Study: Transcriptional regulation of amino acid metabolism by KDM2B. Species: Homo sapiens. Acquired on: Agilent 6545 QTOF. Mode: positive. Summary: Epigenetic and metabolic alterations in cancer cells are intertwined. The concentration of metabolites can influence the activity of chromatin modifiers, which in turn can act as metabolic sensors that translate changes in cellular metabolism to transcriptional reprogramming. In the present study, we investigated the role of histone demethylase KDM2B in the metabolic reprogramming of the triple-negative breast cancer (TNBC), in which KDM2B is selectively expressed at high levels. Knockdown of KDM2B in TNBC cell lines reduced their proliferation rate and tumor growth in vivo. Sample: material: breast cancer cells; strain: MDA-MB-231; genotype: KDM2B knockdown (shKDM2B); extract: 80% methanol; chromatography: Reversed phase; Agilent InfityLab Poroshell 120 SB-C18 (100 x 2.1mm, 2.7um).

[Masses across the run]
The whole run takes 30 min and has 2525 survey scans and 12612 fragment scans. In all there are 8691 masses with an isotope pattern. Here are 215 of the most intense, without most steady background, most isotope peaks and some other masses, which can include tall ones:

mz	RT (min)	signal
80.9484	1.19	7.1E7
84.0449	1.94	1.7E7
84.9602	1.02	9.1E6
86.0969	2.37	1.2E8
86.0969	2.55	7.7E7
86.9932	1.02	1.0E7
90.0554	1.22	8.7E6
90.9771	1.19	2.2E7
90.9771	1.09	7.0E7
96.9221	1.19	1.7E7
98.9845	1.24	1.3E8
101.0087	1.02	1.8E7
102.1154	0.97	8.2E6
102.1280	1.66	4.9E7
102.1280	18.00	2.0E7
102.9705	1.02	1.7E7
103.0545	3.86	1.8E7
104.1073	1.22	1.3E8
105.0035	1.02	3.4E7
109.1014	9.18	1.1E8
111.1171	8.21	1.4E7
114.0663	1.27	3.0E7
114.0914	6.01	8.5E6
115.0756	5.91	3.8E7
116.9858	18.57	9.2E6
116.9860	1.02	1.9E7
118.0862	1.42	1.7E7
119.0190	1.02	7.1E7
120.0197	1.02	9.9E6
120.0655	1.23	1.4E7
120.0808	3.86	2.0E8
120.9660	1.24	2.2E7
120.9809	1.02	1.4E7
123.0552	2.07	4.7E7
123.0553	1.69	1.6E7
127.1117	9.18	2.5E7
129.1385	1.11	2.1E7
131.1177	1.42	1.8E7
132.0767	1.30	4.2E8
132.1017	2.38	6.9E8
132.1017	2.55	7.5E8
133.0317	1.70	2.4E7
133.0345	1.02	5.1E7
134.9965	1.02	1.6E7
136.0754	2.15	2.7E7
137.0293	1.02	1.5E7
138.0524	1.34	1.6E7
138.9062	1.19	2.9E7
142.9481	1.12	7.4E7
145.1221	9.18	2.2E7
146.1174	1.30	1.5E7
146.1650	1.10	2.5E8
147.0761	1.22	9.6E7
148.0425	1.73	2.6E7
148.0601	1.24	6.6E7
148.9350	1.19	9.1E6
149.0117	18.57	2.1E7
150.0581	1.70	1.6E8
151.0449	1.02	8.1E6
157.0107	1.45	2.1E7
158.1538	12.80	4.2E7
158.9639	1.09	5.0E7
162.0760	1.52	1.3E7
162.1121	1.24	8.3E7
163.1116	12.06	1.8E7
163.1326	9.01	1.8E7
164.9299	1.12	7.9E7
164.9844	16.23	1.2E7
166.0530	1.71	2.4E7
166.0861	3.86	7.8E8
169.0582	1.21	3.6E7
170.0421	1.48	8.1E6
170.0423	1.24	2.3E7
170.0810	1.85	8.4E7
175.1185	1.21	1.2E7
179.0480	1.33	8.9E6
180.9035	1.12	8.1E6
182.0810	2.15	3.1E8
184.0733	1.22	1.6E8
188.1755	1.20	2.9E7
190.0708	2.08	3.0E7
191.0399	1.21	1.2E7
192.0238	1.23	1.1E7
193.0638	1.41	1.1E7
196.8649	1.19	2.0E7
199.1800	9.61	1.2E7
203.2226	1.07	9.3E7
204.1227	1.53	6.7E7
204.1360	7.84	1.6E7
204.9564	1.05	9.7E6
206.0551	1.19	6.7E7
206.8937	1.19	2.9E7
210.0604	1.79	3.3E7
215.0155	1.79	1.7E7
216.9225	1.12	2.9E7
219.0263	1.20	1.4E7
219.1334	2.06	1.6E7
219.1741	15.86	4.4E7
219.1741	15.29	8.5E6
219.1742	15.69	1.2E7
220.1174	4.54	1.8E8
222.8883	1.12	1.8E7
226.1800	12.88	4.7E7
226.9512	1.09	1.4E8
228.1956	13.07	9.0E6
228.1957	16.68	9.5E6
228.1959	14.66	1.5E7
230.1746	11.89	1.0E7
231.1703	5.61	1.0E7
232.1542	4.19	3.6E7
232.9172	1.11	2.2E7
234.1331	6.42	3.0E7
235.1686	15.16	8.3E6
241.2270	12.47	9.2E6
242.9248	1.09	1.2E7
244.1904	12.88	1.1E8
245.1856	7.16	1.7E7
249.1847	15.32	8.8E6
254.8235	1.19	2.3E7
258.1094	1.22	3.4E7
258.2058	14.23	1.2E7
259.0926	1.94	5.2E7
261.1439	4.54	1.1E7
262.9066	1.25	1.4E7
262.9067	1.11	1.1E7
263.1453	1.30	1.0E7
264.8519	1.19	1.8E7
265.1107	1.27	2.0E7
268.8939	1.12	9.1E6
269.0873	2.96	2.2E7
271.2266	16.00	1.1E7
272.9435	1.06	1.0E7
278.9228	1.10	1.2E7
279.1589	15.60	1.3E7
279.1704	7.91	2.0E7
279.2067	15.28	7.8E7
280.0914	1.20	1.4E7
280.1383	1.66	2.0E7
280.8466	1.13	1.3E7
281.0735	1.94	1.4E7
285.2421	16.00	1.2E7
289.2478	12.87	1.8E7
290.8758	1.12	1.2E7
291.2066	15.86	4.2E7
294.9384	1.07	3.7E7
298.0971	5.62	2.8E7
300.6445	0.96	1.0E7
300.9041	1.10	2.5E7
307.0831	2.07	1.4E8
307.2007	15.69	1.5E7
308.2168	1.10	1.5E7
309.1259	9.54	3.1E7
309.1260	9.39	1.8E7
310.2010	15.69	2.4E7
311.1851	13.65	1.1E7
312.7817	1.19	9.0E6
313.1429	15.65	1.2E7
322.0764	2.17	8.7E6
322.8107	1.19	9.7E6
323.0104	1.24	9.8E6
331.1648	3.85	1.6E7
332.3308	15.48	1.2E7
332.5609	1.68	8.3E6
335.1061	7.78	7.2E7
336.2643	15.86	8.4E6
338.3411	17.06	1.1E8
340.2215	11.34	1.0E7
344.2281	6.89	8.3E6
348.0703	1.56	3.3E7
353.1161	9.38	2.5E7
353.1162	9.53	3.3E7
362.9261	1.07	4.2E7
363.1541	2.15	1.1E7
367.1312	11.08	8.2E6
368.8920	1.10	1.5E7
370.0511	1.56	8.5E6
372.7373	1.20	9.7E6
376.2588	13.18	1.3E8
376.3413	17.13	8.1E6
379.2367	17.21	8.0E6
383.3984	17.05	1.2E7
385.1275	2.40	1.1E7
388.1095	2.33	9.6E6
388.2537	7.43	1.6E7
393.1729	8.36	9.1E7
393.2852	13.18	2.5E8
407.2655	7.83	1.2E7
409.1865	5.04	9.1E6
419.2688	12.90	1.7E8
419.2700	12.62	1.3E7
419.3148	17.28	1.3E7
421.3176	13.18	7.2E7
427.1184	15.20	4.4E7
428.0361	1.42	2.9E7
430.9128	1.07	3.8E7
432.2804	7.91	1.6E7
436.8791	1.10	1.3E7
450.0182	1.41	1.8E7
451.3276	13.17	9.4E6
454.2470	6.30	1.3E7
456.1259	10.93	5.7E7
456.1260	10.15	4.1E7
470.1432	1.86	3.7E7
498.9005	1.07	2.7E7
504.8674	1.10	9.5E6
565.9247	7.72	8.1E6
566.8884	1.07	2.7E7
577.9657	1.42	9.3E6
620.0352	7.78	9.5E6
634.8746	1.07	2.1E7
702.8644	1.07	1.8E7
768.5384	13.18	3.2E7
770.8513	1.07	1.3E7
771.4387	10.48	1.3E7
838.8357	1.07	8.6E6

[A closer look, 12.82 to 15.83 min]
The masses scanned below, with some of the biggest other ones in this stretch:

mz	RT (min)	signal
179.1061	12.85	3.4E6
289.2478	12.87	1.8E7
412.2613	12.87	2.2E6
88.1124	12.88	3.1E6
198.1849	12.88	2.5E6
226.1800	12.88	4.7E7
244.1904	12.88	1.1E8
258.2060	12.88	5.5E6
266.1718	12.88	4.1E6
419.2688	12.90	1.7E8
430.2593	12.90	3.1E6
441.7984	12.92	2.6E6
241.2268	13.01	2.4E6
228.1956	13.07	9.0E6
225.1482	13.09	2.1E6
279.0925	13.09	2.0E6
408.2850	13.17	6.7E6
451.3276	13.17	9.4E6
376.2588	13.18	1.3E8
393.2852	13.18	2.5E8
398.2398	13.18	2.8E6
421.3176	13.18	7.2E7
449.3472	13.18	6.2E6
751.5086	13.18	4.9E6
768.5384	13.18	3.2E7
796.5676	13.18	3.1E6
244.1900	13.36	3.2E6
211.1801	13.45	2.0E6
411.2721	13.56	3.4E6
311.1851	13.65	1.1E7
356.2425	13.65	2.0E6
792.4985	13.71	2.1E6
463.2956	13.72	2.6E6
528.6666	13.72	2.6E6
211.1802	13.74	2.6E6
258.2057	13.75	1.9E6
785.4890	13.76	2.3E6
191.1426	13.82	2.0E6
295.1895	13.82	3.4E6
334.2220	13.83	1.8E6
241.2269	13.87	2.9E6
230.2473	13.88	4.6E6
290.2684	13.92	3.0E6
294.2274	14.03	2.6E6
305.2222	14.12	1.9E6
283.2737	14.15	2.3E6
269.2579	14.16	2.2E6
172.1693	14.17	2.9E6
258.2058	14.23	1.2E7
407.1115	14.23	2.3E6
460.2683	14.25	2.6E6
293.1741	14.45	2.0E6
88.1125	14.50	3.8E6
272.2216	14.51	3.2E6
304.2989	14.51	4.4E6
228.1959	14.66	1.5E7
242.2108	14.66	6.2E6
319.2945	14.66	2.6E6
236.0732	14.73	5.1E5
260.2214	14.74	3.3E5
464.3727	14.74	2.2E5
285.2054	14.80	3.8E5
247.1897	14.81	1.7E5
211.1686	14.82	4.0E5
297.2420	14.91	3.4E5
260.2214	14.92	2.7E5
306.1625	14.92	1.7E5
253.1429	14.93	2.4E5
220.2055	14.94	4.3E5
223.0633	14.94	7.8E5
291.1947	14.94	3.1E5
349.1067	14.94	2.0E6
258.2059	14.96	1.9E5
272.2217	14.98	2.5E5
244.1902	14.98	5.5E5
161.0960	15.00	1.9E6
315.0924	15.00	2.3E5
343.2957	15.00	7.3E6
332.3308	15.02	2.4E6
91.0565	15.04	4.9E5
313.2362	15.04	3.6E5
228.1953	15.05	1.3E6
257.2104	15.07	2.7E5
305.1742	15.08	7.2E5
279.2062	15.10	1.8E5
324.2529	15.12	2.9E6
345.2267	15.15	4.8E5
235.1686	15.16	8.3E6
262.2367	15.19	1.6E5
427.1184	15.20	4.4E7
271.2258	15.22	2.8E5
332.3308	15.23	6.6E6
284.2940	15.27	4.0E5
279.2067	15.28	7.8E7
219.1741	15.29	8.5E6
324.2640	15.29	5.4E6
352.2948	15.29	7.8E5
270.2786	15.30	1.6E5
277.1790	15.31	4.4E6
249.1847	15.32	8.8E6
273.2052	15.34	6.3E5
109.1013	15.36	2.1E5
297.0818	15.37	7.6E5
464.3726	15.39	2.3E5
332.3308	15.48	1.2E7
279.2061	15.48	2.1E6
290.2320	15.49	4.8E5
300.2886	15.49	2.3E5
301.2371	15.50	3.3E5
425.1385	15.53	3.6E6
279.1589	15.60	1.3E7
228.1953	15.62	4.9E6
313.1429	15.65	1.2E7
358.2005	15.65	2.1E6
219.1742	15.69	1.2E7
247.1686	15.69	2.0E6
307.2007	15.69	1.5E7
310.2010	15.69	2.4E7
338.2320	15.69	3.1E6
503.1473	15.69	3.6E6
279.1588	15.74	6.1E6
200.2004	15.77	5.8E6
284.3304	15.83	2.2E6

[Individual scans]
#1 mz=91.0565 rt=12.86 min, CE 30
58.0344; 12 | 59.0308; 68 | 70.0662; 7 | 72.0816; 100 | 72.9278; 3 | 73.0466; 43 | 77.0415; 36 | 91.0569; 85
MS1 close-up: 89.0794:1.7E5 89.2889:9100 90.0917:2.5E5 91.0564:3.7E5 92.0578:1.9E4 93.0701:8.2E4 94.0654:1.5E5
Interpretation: Neutral losses: H2O to 73.0466, CH4O to 59.0308.

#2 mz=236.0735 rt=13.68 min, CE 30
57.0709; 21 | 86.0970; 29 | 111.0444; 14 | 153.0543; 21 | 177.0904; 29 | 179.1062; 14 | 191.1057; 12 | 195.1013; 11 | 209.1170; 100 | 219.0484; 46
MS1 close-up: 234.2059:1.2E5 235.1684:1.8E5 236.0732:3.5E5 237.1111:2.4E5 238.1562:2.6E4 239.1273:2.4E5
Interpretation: Ion C12H14NO2S+, likely [M+NH4]+ of C12H10O2S; structure open.

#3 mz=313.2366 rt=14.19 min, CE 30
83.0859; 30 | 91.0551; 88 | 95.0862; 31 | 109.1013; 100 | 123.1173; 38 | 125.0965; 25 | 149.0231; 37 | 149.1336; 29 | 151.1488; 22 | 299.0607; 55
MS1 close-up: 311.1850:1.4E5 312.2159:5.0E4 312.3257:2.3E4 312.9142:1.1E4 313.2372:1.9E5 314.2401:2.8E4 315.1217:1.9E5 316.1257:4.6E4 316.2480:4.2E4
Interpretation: Composition C18H33O4+; not identified further.
Peak formulas, by exact mass:
  151.1488: C11H19+
  149.1336: C11H17+
  125.0965: C8H13O+
  123.1173: C9H15+
  109.1013: C8H13+
  95.0862: C7H11+
  91.0551: C7H7+
  83.0859: C6H11+

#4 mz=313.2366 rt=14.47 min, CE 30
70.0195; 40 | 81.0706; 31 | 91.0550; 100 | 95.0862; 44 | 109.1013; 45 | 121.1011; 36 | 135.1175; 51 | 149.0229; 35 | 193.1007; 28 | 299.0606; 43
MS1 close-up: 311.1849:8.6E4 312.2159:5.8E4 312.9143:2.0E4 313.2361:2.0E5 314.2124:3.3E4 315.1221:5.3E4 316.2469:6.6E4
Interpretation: Ion C18H33O4+, likely [M+H]+ of C18H32O4; structure open.
Peak formulas, by exact mass:
  135.1175: C10H15+
  121.1011: C9H13+
  109.1013: C8H13+
  95.0862: C7H11+
  91.0550: C7H7+
  81.0706: C6H9+

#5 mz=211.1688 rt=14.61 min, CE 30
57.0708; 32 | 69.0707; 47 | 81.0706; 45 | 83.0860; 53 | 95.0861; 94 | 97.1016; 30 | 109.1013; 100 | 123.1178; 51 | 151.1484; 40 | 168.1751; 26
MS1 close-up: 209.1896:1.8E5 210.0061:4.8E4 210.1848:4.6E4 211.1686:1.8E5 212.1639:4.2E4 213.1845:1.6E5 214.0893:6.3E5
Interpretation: Composition C13H23O2+; not identified further.
Peak formulas, by exact mass:
  151.1484: C11H19+ (C2H4O2 lost)
  123.1178: C9H15+ (C4H8O2 lost)
  109.1013: C8H13+
  97.1016: C7H13+
  95.0861: C7H11+
  83.0860: C6H11+
  81.0706: C6H9+
  69.0707: C5H9+
  57.0708: C4H9+

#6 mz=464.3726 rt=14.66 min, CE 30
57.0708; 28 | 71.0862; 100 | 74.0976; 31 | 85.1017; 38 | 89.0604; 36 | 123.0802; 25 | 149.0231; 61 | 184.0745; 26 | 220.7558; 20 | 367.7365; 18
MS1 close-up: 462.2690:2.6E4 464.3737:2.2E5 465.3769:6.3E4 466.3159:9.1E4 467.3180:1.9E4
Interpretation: Composition C28H50NO4+; not identified further.
Peak formulas, by exact mass:
  149.0231: C8H5O3+
  123.0802: C8H11O+
  85.1017: C6H13+
  71.0862: C5H11+
  57.0708: C4H9+

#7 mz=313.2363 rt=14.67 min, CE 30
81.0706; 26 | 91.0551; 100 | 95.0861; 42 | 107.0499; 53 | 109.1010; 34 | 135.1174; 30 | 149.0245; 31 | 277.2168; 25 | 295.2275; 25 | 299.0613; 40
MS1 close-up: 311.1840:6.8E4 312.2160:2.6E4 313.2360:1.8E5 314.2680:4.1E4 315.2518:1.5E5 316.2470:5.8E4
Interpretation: Composition C18H33O4+; not identified further.
Peak formulas, by exact mass:
  295.2275: C18H31O3+ (H2O lost)
  277.2168: C18H29O2+ (2 H2O lost)
  135.1174: C10H15+
  109.1010: C8H13+
  107.0499: C7H7O+
  95.0861: C7H11+
  91.0551: C7H7+
  81.0706: C6H9+

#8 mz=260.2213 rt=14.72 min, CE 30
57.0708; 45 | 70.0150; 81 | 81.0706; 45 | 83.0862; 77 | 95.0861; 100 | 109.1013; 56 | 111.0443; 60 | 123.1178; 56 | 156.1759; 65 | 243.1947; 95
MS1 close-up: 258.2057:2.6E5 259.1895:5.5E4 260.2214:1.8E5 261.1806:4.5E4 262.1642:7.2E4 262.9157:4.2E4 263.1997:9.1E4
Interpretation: Composition C14H30NO3+; not identified further.
Peak formulas, by exact mass:
  156.1759: C10H22N+
  123.1178: C9H15+
  111.0443: C6H7O2+
  109.1013: C8H13+
  95.0861: C7H11+
  83.0862: C6H11+
  81.0706: C6H9+
  57.0708: C4H9+

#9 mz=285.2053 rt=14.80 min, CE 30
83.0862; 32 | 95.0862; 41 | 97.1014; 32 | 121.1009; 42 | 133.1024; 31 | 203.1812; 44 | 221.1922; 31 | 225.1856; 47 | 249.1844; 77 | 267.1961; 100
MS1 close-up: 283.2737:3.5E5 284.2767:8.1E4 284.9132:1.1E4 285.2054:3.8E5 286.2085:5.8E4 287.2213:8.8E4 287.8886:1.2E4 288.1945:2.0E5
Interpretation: Composition C16H29O4+; not identified further.
Peak formulas, by exact mass:
  267.1961: C16H27O3+ (H2O lost)
  225.1856: C14H25O2+ (C2H4O2 lost)
  133.1024: C10H13+
  121.1009: C9H13+
  97.1014: C7H13+
  95.0862: C7H11+
  83.0862: C6H11+

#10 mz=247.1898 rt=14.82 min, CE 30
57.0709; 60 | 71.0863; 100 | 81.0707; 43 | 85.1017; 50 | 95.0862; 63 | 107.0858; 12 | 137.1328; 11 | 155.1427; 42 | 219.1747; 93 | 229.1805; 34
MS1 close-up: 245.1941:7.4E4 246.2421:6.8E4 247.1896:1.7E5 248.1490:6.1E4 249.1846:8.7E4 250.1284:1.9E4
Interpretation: Probably MG 10:0, C13H26O4, as [M+H]+.
Peak formulas, by exact mass:
  229.1805: C13H25O3+ (H2O lost)
  155.1427: C10H19O+ (C3H8O3 lost)
  137.1328: C10H17+
  107.0858: C8H11+
  95.0862: C7H11+
  85.1017: C6H13+
  81.0707: C6H9+
  71.0863: C5H11+
  57.0709: C4H9+

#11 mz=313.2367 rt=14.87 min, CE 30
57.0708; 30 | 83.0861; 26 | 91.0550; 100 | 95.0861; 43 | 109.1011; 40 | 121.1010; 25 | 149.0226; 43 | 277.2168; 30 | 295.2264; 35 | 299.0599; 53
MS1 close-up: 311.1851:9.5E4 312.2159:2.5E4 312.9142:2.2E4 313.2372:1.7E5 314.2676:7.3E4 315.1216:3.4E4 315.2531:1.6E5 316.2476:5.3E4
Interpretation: Composition C18H33O4+; not identified further.
Peak formulas, by exact mass:
  277.2168: C18H29O2+ (2 H2O lost)
  121.1010: C9H13+
  109.1011: C8H13+
  95.0861: C7H11+
  91.0550: C7H7+
  83.0861: C6H11+
  57.0708: C4H9+

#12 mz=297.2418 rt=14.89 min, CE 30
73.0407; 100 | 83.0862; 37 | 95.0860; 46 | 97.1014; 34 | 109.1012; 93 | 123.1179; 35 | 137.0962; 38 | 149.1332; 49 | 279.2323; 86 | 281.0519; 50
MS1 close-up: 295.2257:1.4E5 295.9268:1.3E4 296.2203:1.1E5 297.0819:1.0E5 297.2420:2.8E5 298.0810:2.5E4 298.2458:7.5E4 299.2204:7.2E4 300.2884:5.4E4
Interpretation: Composition C18H33O3+; not identified further.
Peak formulas, by exact mass:
  279.2323: C18H31O2+ (H2O lost)
  149.1332: C11H17+
  137.0962: C9H13O+
  123.1179: C9H15+
  109.1012: C8H13+
  97.1014: C7H13+
  95.0860: C7H11+
  83.0862: C6H11+

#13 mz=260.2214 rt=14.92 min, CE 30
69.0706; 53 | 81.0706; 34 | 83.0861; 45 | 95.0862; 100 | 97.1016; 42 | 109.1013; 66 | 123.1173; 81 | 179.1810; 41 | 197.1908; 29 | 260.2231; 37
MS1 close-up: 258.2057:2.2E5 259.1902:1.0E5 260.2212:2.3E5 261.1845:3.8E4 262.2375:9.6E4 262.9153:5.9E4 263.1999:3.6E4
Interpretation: Ion C14H30NO3+, likely [M+NH4]+ of C14H26O3; structure open.
Peak formulas, by exact mass:
  260.2231: C14H30NO3+ (precursor)
  197.1908: C13H25O+ (CH5NO2 lost)
  179.1810: C13H23+
  123.1173: C9H15+
  109.1013: C8H13+
  97.1016: C7H13+
  95.0862: C7H11+
  83.0861: C6H11+
  81.0706: C6H9+
  69.0706: C5H9+

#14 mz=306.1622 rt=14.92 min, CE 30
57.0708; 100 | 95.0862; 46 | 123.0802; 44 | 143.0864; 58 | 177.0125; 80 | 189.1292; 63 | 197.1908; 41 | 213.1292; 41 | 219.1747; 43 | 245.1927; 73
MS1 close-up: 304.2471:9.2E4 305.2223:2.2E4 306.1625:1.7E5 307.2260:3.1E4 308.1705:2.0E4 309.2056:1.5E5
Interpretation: By mass alone: 143.0864 C11H11+, 95.0862 C7H11+.

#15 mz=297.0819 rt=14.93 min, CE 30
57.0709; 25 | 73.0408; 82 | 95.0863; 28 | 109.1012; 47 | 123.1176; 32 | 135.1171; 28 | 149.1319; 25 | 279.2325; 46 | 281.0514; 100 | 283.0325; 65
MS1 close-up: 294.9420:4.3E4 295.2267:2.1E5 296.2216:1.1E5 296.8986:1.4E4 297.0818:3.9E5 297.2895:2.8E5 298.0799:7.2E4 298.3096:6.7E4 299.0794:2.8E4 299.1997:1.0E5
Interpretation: By mass alone: 95.0863 C7H11+.

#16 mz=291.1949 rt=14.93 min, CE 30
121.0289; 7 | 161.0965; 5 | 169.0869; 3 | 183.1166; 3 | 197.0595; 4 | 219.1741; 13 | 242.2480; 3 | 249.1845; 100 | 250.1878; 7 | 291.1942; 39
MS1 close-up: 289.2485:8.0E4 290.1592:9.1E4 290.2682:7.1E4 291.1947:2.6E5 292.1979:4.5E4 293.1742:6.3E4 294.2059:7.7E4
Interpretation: Best ion formula, uncertain: C18H27O3+. This spectrum alone may not be enough to confirm it.

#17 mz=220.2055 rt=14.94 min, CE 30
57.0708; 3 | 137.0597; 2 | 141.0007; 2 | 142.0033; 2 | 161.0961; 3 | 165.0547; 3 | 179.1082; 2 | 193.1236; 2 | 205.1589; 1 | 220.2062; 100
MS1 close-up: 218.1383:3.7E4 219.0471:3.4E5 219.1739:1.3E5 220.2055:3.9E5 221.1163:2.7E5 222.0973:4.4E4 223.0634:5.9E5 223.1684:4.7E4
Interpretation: Best ion formula, uncertain: C15H26N+.

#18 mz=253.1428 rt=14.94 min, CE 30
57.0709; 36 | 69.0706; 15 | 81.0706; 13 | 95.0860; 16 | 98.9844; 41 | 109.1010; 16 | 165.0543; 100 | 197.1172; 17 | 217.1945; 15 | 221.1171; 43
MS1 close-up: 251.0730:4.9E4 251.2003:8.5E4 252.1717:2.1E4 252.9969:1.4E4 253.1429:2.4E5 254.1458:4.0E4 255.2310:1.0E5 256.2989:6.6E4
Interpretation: Ion C14H21O4+, likely [M+H]+ of C14H20O4; structure open.
Peak formulas, by exact mass:
  221.1171: C13H17O3+ (CH4O lost)
  197.1172: C11H17O3+ (C3H4O lost)
  165.0543: C9H9O3+ (C5H12O lost)
  109.1010: C8H13+
  95.0860: C7H11+
  81.0706: C6H9+
  69.0706: C5H9+
  57.0709: C4H9+

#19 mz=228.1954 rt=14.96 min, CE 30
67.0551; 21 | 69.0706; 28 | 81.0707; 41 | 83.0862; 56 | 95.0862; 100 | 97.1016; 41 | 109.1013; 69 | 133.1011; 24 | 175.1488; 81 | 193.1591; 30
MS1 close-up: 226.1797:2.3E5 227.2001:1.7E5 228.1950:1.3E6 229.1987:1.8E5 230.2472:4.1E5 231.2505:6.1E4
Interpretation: Composition C13H26NO2+; not identified further. Class: Fatty Acyls.
Peak formulas, by exact mass:
  193.1591: C13H21O+ (H2O + NH3 lost)
  175.1488: C13H19+ (2 H2O + NH3 lost)
  133.1011: C10H13+
  109.1013: C8H13+
  97.1016: C7H13+
  95.0862: C7H11+
  83.0862: C6H11+
  81.0707: C6H9+
  69.0706: C5H9+
  67.0551: C5H7+

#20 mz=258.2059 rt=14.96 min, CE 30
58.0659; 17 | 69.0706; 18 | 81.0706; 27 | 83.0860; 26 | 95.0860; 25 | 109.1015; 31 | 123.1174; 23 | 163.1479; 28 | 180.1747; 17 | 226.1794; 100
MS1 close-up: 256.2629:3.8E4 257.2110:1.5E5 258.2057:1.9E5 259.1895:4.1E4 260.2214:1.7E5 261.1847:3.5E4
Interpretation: Composition C14H28NO3+; not identified further.
Peak formulas, by exact mass:
  180.1747: C12H22N+ (C2H6O3 lost)
  163.1479: C12H19+
  123.1174: C9H15+
  109.1015: C8H13+
  95.0860: C7H11+
  83.0860: C6H11+
  81.0706: C6H9+
  69.0706: C5H9+

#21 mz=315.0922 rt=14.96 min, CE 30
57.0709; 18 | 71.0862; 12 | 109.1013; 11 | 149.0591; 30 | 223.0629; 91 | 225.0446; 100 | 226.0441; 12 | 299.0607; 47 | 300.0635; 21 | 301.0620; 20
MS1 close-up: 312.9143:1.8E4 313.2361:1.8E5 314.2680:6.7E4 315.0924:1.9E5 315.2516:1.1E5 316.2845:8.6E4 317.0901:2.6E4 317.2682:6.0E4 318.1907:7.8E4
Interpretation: Likely siloxane background ion.

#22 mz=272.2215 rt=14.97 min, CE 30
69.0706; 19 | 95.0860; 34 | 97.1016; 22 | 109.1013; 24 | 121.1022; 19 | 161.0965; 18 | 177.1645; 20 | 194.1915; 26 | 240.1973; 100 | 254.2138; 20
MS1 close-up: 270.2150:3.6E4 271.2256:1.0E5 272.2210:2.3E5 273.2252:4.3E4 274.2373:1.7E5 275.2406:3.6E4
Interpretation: Composition C15H30NO3+; not identified further.
Peak formulas, by exact mass:
  240.1973: C14H26NO2+ (CH4O lost)
  194.1915: C13H24N+ (C2H6O3 lost)
  177.1645: C13H21+
  121.1022: C9H13+
  109.1013: C8H13+
  97.1016: C7H13+
  95.0860: C7H11+
  69.0706: C5H9+

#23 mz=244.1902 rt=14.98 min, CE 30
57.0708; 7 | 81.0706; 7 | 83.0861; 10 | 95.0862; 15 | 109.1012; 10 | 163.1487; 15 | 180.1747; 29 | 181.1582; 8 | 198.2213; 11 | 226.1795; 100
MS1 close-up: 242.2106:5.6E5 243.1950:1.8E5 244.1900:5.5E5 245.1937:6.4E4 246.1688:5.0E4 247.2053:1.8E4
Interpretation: Ion C13H26NO3+, likely [M+H]+ of C13H25NO3; structure open.

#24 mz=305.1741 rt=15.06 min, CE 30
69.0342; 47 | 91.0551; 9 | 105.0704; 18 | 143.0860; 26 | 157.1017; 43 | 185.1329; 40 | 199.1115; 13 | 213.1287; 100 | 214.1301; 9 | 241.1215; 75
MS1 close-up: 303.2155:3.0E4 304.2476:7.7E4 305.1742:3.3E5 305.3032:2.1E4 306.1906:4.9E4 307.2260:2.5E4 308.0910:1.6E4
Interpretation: Composition C18H25O4+; not identified further.
Peak formulas, by exact mass:
  213.1287: C15H17O+ (C3H8O3 lost)
  199.1115: C14H15O+
  185.1329: C14H17+
  157.1017: C12H13+
  143.0860: C11H11+
  105.0704: C8H9+
  91.0551: C7H7+
  69.0342: C4H5O+

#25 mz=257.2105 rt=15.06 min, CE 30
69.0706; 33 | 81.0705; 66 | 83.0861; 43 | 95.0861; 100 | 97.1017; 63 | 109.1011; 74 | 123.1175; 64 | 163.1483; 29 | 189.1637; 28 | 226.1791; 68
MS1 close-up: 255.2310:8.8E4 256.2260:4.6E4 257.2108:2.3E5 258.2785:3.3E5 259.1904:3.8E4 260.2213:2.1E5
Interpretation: Ion C15H29O3+, likely [M+H]+ of C15H28O3; structure open.
Peak formulas, by exact mass:
  189.1637: C14H21+
  163.1483: C12H19+
  123.1175: C9H15+
  109.1011: C8H13+
  97.1017: C7H13+
  95.0861: C7H11+
  83.0861: C6H11+
  81.0705: C6H9+
  69.0706: C5H9+

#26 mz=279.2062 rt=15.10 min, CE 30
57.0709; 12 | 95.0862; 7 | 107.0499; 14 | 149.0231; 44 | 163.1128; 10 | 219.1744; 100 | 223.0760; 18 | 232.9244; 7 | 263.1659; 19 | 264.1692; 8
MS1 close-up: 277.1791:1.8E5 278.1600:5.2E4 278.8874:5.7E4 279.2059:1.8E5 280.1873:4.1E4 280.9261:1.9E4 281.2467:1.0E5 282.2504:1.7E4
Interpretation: Ion C16H27N2O2+, likely [M+H]+ of C16H26N2O2; structure open.
Peak formulas, by exact mass:
  219.1744: C15H23O+ (CH4N2O lost)
  163.1128: C11H15O+
  107.0499: C7H7O+
  95.0862: C7H11+
  57.0709: C4H9+
Chance of each structure for C16H26N2O2 [M+H]+:
  (3,5-ditert-butyl-4-hydroxyphenyl)methylurea, CC(C)(C)c1cc(CNC(N)=O)cc(C(C)(C)C)c1O (26%)
  CN(Cc1cc(C(C)(C)C)c(O)c(C(C)(C)C)c1)N=O (in silico) (12%)
  not listed (62%)

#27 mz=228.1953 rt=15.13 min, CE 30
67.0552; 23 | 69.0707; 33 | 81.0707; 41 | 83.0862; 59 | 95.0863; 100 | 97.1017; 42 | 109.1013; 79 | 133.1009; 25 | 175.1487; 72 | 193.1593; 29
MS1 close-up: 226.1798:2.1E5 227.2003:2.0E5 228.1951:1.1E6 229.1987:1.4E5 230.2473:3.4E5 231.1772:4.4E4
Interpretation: Composition C13H26NO2+; not identified further.
Peak formulas, by exact mass:
  193.1593: C13H21O+ (H2O + NH3 lost)
  175.1487: C13H19+ (2 H2O + NH3 lost)
  133.1009: C10H13+
  109.1013: C8H13+
  97.1017: C7H13+
  95.0863: C7H11+
  83.0862: C6H11+
  81.0707: C6H9+
  69.0707: C5H9+
  67.0552: C5H7+

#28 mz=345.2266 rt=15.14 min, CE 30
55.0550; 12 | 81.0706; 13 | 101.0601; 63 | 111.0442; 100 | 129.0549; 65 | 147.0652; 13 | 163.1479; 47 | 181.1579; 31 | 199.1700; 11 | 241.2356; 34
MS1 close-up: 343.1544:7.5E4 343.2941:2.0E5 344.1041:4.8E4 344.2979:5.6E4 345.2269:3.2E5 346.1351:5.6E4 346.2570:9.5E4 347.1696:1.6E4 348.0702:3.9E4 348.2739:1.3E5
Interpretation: Ion C18H33O6+, likely [M+H]+ of C18H32O6; structure open.
Peak formulas, by exact mass:
  199.1700: C12H23O2+
  163.1479: C12H19+
  147.0652: C6H11O4+
  129.0549: C6H9O3+
  111.0442: C6H7O2+
  101.0601: C5H9O2+
  81.0706: C6H9+
  55.0550: C4H7+
Chance of each structure for C18H32O6 [M+H]+:
  O=C(O)CCCCCCCCCCCOC(=O)CCCCC(=O)O (in silico) (13%)
  not listed (87%)

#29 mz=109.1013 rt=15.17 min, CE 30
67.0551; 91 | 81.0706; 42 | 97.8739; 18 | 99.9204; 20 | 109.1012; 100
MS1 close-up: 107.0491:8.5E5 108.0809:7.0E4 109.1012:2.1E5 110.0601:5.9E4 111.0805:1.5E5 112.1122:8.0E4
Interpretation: Composition C8H13+; not identified further.
Peak formulas, by exact mass:
  109.1012: C8H13+ (precursor)
  81.0706: C6H9+ (C2H4 lost)
  67.0551: C5H7+ (C3H6 lost)

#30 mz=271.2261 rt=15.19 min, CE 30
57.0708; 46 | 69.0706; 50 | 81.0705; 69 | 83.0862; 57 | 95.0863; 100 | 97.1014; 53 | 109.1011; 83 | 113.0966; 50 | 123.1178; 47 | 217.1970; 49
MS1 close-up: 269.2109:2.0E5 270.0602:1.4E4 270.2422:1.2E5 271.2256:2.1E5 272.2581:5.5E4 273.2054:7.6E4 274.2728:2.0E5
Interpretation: Ion C16H31O3+, likely [M+H]+ of C16H30O3; structure open.
Peak formulas, by exact mass:
  123.1178: C9H15+
  113.0966: C7H13O+
  109.1011: C8H13+
  97.1014: C7H13+
  95.0863: C7H11+
  83.0862: C6H11+
  81.0705: C6H9+
  69.0706: C5H9+
  57.0708: C4H9+

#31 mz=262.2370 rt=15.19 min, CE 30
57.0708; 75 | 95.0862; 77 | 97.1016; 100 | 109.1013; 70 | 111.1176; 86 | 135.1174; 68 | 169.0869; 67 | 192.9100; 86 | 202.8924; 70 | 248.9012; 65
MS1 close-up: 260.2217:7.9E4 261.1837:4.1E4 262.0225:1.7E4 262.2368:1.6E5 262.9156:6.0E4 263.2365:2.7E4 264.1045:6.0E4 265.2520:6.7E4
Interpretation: Composition C14H32NO3+; not identified further.
Peak formulas, by exact mass:
  135.1174: C10H15+
  111.1176: C8H15+
  109.1013: C8H13+
  97.1016: C7H13+
  95.0862: C7H11+
  57.0708: C4H9+
Chance of each structure for C14H28O3 [M+NH4]+:
  hydroxytetradecanoate, CCCCCCCCCCCC(O)CC(=O)O (12%)
  2-hydroxymyristate, CCCCCCCCCCCCC(O)C(=O)O (5%)
  CCCCCCCCC(O)CCCCC(=O)O (5%)
  not listed (78%)

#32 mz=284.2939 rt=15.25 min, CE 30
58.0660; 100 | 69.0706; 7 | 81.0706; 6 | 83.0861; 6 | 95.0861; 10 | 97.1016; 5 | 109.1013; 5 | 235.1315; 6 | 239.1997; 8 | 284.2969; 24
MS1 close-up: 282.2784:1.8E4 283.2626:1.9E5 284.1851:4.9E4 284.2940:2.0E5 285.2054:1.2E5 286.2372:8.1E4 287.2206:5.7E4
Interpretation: Composition C18H38NO+; not identified further. Another ion of the same compound would help confirm this.
Peak formulas, by exact mass:
  284.2969: C18H38NO+ (precursor)
  109.1013: C8H13+
  97.1016: C7H13+
  95.0861: C7H11+
  83.0861: C6H11+
  81.0706: C6H9+
  69.0706: C5H9+

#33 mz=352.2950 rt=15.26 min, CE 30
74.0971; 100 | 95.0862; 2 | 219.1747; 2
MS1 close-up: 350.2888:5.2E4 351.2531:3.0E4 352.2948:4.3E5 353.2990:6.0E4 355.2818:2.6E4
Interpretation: C20H38N3O2+ fits the precursor's mass; [M+H]+ of C20H37N3O2. Structure not assigned.
Peak formulas, by exact mass:
  74.0971: C4H12N+

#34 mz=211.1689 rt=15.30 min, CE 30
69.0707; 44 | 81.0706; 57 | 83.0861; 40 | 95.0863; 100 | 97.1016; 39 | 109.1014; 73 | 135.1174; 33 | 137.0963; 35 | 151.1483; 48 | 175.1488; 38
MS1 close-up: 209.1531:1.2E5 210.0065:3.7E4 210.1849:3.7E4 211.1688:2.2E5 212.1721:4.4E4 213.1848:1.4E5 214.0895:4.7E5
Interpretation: Composition C13H23O2+; not identified further.
Peak formulas, by exact mass:
  175.1488: C13H19+ (2 H2O lost)
  151.1483: C11H19+ (C2H4O2 lost)
  137.0963: C9H13O+ (C4H10O lost)
  135.1174: C10H15+ (C3H8O2 lost)
  109.1014: C8H13+
  97.1016: C7H13+
  95.0863: C7H11+
  83.0861: C6H11+
  81.0706: C6H9+
  69.0707: C5H9+

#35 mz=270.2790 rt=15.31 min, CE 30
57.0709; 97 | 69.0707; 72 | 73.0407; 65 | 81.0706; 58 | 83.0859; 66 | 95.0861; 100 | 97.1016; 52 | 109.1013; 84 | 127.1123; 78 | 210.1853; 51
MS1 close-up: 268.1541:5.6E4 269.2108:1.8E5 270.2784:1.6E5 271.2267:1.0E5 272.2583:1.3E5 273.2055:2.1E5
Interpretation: Ion C17H36NO+, likely [M+NH4]+ of C17H32O; structure open.
Peak formulas, by exact mass:
  127.1123: C8H15O+
  109.1013: C8H13+
  97.1016: C7H13+
  95.0861: C7H11+
  83.0859: C6H11+
  81.0706: C6H9+
  69.0707: C5H9+
  57.0709: C4H9+

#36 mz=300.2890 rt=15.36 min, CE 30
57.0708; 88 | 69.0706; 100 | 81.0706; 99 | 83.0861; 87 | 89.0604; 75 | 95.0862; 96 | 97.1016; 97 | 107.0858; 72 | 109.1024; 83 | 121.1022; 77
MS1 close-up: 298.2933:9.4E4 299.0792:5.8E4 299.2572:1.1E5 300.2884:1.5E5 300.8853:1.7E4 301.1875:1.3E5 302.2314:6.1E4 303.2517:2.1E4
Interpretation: Composition C18H38NO2+; not identified further.
Peak formulas, by exact mass:
  121.1022: C9H13+
  109.1024: C8H13+
  107.0858: C8H11+
  97.1016: C7H13+
  95.0862: C7H11+
  83.0861: C6H11+
  81.0706: C6H9+
  69.0706: C5H9+
  57.0708: C4H9+

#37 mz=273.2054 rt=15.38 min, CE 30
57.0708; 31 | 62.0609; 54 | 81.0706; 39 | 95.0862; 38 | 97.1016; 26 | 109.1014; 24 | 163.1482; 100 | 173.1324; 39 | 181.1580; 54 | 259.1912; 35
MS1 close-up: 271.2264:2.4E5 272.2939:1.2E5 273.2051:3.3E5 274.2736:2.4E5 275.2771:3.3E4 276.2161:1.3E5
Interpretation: Ion C15H29O4+, likely [M+H]+ of C15H28O4; structure open.
Peak formulas, by exact mass:
  259.1912: C14H27O4+ (CH2 lost)
  173.1324: C13H17+
  163.1482: C12H19+
  109.1014: C8H13+
  97.1016: C7H13+
  95.0862: C7H11+
  81.0706: C6H9+
  57.0708: C4H9+
Chance of each structure for C15H28O4 [M+H]+:
  Dimethyl brassylate, COC(=O)CCCCCCCCCCCC(=O)OC (15%)
  not listed (85%)

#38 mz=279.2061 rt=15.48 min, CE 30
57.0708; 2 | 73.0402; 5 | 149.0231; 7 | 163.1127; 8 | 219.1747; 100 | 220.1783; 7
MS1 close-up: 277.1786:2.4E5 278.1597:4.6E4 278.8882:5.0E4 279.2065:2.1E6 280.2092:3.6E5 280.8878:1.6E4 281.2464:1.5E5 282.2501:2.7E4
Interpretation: Ion C16H27N2O2+, likely [M+H]+ of C16H26N2O2; structure open.
Peak formulas, by exact mass:
  219.1747: C15H23O+ (CH4N2O lost)
  163.1127: C11H15O+
  73.0402: C2H5N2O+

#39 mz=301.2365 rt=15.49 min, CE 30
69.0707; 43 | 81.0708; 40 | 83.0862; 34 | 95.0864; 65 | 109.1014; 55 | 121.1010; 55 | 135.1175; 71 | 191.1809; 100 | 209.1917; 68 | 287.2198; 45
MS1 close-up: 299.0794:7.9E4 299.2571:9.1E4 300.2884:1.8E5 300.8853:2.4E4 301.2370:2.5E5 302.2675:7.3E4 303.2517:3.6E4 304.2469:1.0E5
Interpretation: Ion C17H33O4+, likely [M+H]+ of C17H32O4; structure open.
Peak formulas, by exact mass:
  209.1917: C14H25O+ (C3H8O3 lost)
  191.1809: C14H23+
  135.1175: C10H15+
  121.1010: C9H13+
  109.1014: C8H13+
  95.0864: C7H11+
  83.0862: C6H11+
  81.0708: C6H9+
  69.0707: C5H9+
Chance of each structure for C17H32O4 [M+H]+:
  Dimethyl Pentadecanedioate, COC(=O)CCCCCCCCCCCCCC(=O)OC (15%)
  not listed (85%)

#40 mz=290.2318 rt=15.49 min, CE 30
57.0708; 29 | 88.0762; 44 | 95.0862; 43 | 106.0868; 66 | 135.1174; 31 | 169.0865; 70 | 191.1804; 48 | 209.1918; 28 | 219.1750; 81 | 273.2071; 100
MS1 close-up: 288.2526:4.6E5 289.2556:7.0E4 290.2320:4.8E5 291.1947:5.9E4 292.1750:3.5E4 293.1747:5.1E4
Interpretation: Composition C15H32NO4+; not identified further.
Peak formulas, by exact mass:
  273.2071: C15H29O4+ (NH3 lost)
  219.1750: C15H23O+
  191.1804: C14H23+
  135.1174: C10H15+
  95.0862: C7H11+
  57.0708: C4H9+

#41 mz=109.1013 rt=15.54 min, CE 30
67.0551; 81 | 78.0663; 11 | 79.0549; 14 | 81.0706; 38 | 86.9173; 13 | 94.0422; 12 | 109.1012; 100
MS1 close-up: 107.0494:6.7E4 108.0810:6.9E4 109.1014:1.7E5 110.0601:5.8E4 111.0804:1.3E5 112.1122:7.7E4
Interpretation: Composition C8H13+; not identified further. Possibly formed in the source.
Peak formulas, by exact mass:
  109.1012: C8H13+ (precursor)
  81.0706: C6H9+ (C2H4 lost)
  79.0549: C6H7+ (C2H6 lost)
  67.0551: C5H7+ (C3H6 lost)

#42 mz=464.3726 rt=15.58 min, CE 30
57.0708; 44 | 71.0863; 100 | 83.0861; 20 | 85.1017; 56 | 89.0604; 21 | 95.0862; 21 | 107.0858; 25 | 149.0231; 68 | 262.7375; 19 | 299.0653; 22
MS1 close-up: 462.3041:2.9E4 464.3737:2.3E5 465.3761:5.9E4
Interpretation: Composition C28H50NO4+; not identified further.
Peak formulas, by exact mass:
  149.0231: C8H5O3+
  107.0858: C8H11+
  95.0862: C7H11+
  85.1017: C6H13+
  83.0861: C6H11+
  71.0863: C5H11+
  57.0708: C4H9+

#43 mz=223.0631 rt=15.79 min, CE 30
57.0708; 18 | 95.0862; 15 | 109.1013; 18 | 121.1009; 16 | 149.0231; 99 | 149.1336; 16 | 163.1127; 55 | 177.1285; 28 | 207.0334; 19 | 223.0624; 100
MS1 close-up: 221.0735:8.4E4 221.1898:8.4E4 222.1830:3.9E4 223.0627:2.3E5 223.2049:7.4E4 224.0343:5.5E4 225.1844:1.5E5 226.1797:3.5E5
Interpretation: By mass alone: 95.0862 C7H11+.

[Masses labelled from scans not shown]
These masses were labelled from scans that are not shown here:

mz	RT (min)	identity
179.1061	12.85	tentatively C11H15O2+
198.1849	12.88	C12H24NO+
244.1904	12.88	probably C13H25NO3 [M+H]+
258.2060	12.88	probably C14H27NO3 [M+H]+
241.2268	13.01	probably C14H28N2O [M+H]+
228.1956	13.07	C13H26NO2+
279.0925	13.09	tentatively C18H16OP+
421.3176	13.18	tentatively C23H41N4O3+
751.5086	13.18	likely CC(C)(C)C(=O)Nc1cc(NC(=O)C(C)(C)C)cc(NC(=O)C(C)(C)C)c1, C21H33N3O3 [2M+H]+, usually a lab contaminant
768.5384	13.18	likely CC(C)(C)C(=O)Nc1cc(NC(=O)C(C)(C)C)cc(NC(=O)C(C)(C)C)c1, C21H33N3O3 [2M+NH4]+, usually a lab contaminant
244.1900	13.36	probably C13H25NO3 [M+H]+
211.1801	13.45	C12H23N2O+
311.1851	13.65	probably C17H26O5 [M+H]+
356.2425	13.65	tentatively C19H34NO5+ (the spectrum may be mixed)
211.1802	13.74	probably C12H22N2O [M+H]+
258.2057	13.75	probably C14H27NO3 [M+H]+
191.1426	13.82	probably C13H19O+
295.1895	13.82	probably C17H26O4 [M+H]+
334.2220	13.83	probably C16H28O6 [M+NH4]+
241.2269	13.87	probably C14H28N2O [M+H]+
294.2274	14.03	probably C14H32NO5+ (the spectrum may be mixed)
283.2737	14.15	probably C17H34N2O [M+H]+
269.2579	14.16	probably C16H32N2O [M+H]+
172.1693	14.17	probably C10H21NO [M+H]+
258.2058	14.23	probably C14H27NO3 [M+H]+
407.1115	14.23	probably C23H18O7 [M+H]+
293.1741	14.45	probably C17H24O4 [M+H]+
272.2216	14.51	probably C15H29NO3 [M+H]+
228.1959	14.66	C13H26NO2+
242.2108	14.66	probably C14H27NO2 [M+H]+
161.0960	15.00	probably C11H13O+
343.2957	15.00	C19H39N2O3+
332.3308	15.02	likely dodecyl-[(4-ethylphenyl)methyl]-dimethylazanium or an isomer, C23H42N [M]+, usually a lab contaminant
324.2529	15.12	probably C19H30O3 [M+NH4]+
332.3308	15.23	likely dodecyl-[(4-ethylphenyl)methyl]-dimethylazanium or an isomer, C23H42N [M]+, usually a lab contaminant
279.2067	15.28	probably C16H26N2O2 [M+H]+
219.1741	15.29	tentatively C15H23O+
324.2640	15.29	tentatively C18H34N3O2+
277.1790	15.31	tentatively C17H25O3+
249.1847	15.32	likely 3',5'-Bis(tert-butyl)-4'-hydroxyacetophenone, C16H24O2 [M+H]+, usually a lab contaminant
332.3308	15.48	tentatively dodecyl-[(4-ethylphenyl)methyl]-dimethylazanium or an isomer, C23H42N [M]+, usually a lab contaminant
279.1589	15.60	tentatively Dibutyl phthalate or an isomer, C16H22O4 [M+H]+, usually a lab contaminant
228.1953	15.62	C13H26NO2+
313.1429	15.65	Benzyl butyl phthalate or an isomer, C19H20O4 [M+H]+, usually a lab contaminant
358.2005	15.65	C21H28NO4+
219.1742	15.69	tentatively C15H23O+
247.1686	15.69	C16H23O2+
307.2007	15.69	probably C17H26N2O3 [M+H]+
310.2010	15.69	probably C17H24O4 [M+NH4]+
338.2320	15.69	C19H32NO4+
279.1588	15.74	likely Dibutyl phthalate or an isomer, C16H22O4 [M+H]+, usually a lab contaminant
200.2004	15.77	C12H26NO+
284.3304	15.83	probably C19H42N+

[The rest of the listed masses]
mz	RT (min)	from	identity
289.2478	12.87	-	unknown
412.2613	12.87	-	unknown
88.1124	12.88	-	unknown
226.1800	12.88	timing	probably [M+H-H2O]+ of the molecule that gives 244.1904 (C13H25NO3)
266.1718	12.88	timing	probably [M+Na]+ of the molecule that gives 244.1904 (C13H25NO3)
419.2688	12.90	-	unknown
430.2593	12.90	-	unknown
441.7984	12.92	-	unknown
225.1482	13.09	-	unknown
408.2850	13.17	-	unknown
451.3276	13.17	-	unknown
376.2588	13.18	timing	probably [M+H]+ of the molecule that gives 768.5384 (C21H33N3O3), usually a lab contaminant
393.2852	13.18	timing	probably [M+NH4]+ of the molecule that gives 768.5384 (C21H33N3O3), usually a lab contaminant
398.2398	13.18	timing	probably [M+Na]+ of the molecule that gives 751.5086 (C21H33N3O3), usually a lab contaminant
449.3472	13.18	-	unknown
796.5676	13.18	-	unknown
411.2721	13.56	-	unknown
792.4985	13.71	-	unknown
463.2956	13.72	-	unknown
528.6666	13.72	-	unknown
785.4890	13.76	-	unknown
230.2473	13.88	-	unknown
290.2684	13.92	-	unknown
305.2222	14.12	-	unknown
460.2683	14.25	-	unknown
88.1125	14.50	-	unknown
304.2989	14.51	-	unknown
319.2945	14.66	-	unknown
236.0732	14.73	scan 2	probably C12H10O2S [M+NH4]+
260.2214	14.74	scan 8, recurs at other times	C14H30NO3+ (perhaps background, or a peak's tail)
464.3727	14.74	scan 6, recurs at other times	C28H50NO4+ (perhaps background, or a peak's tail)
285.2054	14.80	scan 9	C16H29O4+
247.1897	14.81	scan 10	likely MG 10:0, C13H26O4 [M+H]+
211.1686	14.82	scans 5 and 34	C13H23O2+
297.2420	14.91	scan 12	C18H33O3+
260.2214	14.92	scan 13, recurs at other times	probably C14H26O3 [M+NH4]+ (perhaps background, or a peak's tail)
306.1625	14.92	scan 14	unknown
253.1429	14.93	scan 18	probably C14H20O4 [M+H]+
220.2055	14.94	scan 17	tentatively C15H26N+
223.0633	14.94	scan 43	unknown
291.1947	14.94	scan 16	tentatively C18H27O3+
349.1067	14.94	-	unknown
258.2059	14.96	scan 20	C14H28NO3+
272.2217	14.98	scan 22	C15H30NO3+
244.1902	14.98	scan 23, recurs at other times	probably C13H25NO3 [M+H]+ (perhaps background, or a peak's tail)
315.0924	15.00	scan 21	probably a siloxane background ion
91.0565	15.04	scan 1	unknown
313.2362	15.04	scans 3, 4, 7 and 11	probably C18H32O4 [M+H]+
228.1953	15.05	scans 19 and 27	C13H26NO2+
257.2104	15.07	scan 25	probably C15H28O3 [M+H]+
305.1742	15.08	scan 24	C18H25O4+
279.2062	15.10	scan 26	probably C16H26N2O2 [M+H]+
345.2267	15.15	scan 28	probably C18H32O6 [M+H]+
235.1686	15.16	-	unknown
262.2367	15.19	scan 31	C14H32NO3+
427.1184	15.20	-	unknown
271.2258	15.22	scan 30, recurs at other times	probably C16H30O3 [M+H]+ (perhaps background, or a peak's tail)
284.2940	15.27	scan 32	probably C18H38NO+
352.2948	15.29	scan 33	probably C20H37N3O2 [M+H]+
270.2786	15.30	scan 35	probably C17H32O [M+NH4]+
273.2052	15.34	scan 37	probably C15H28O4 [M+H]+
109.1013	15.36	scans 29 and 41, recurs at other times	C8H13+ (perhaps background, or a peak's tail)
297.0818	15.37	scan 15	unknown
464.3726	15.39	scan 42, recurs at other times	C28H50NO4+ (perhaps background, or a peak's tail)
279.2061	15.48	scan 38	probably C16H26N2O2 [M+H]+
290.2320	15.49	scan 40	C15H32NO4+
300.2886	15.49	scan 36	C18H38NO2+
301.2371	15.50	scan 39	probably C17H32O4 [M+H]+
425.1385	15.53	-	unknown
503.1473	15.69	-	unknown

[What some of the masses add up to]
- At 12.88 min, 3 masses probably come from one molecule, C13H25NO3: 244.1904 [M+H]+, 266.1718 [M+Na]+ and 226.1800 [M+H-H2O]+.
- At 13.18 min, 3 masses probably come from one molecule, likely CC(C)(C)C(=O)Nc1cc(NC(=O)C(C)(C)C)cc(NC(=O)C(C)(C)C)c1 (C21H33N3O3), usually a lab contaminant: 768.5384 [2M+NH4]+, 376.2588 [M+H]+ and 393.2852 [M+NH4]+.
- At 13.18 min, 2 masses probably come from one molecule, likely CC(C)(C)C(=O)Nc1cc(NC(=O)C(C)(C)C)cc(NC(=O)C(C)(C)C)c1 (C21H33N3O3), usually a lab contaminant: 751.5086 [2M+H]+ and 398.2398 [M+Na]+.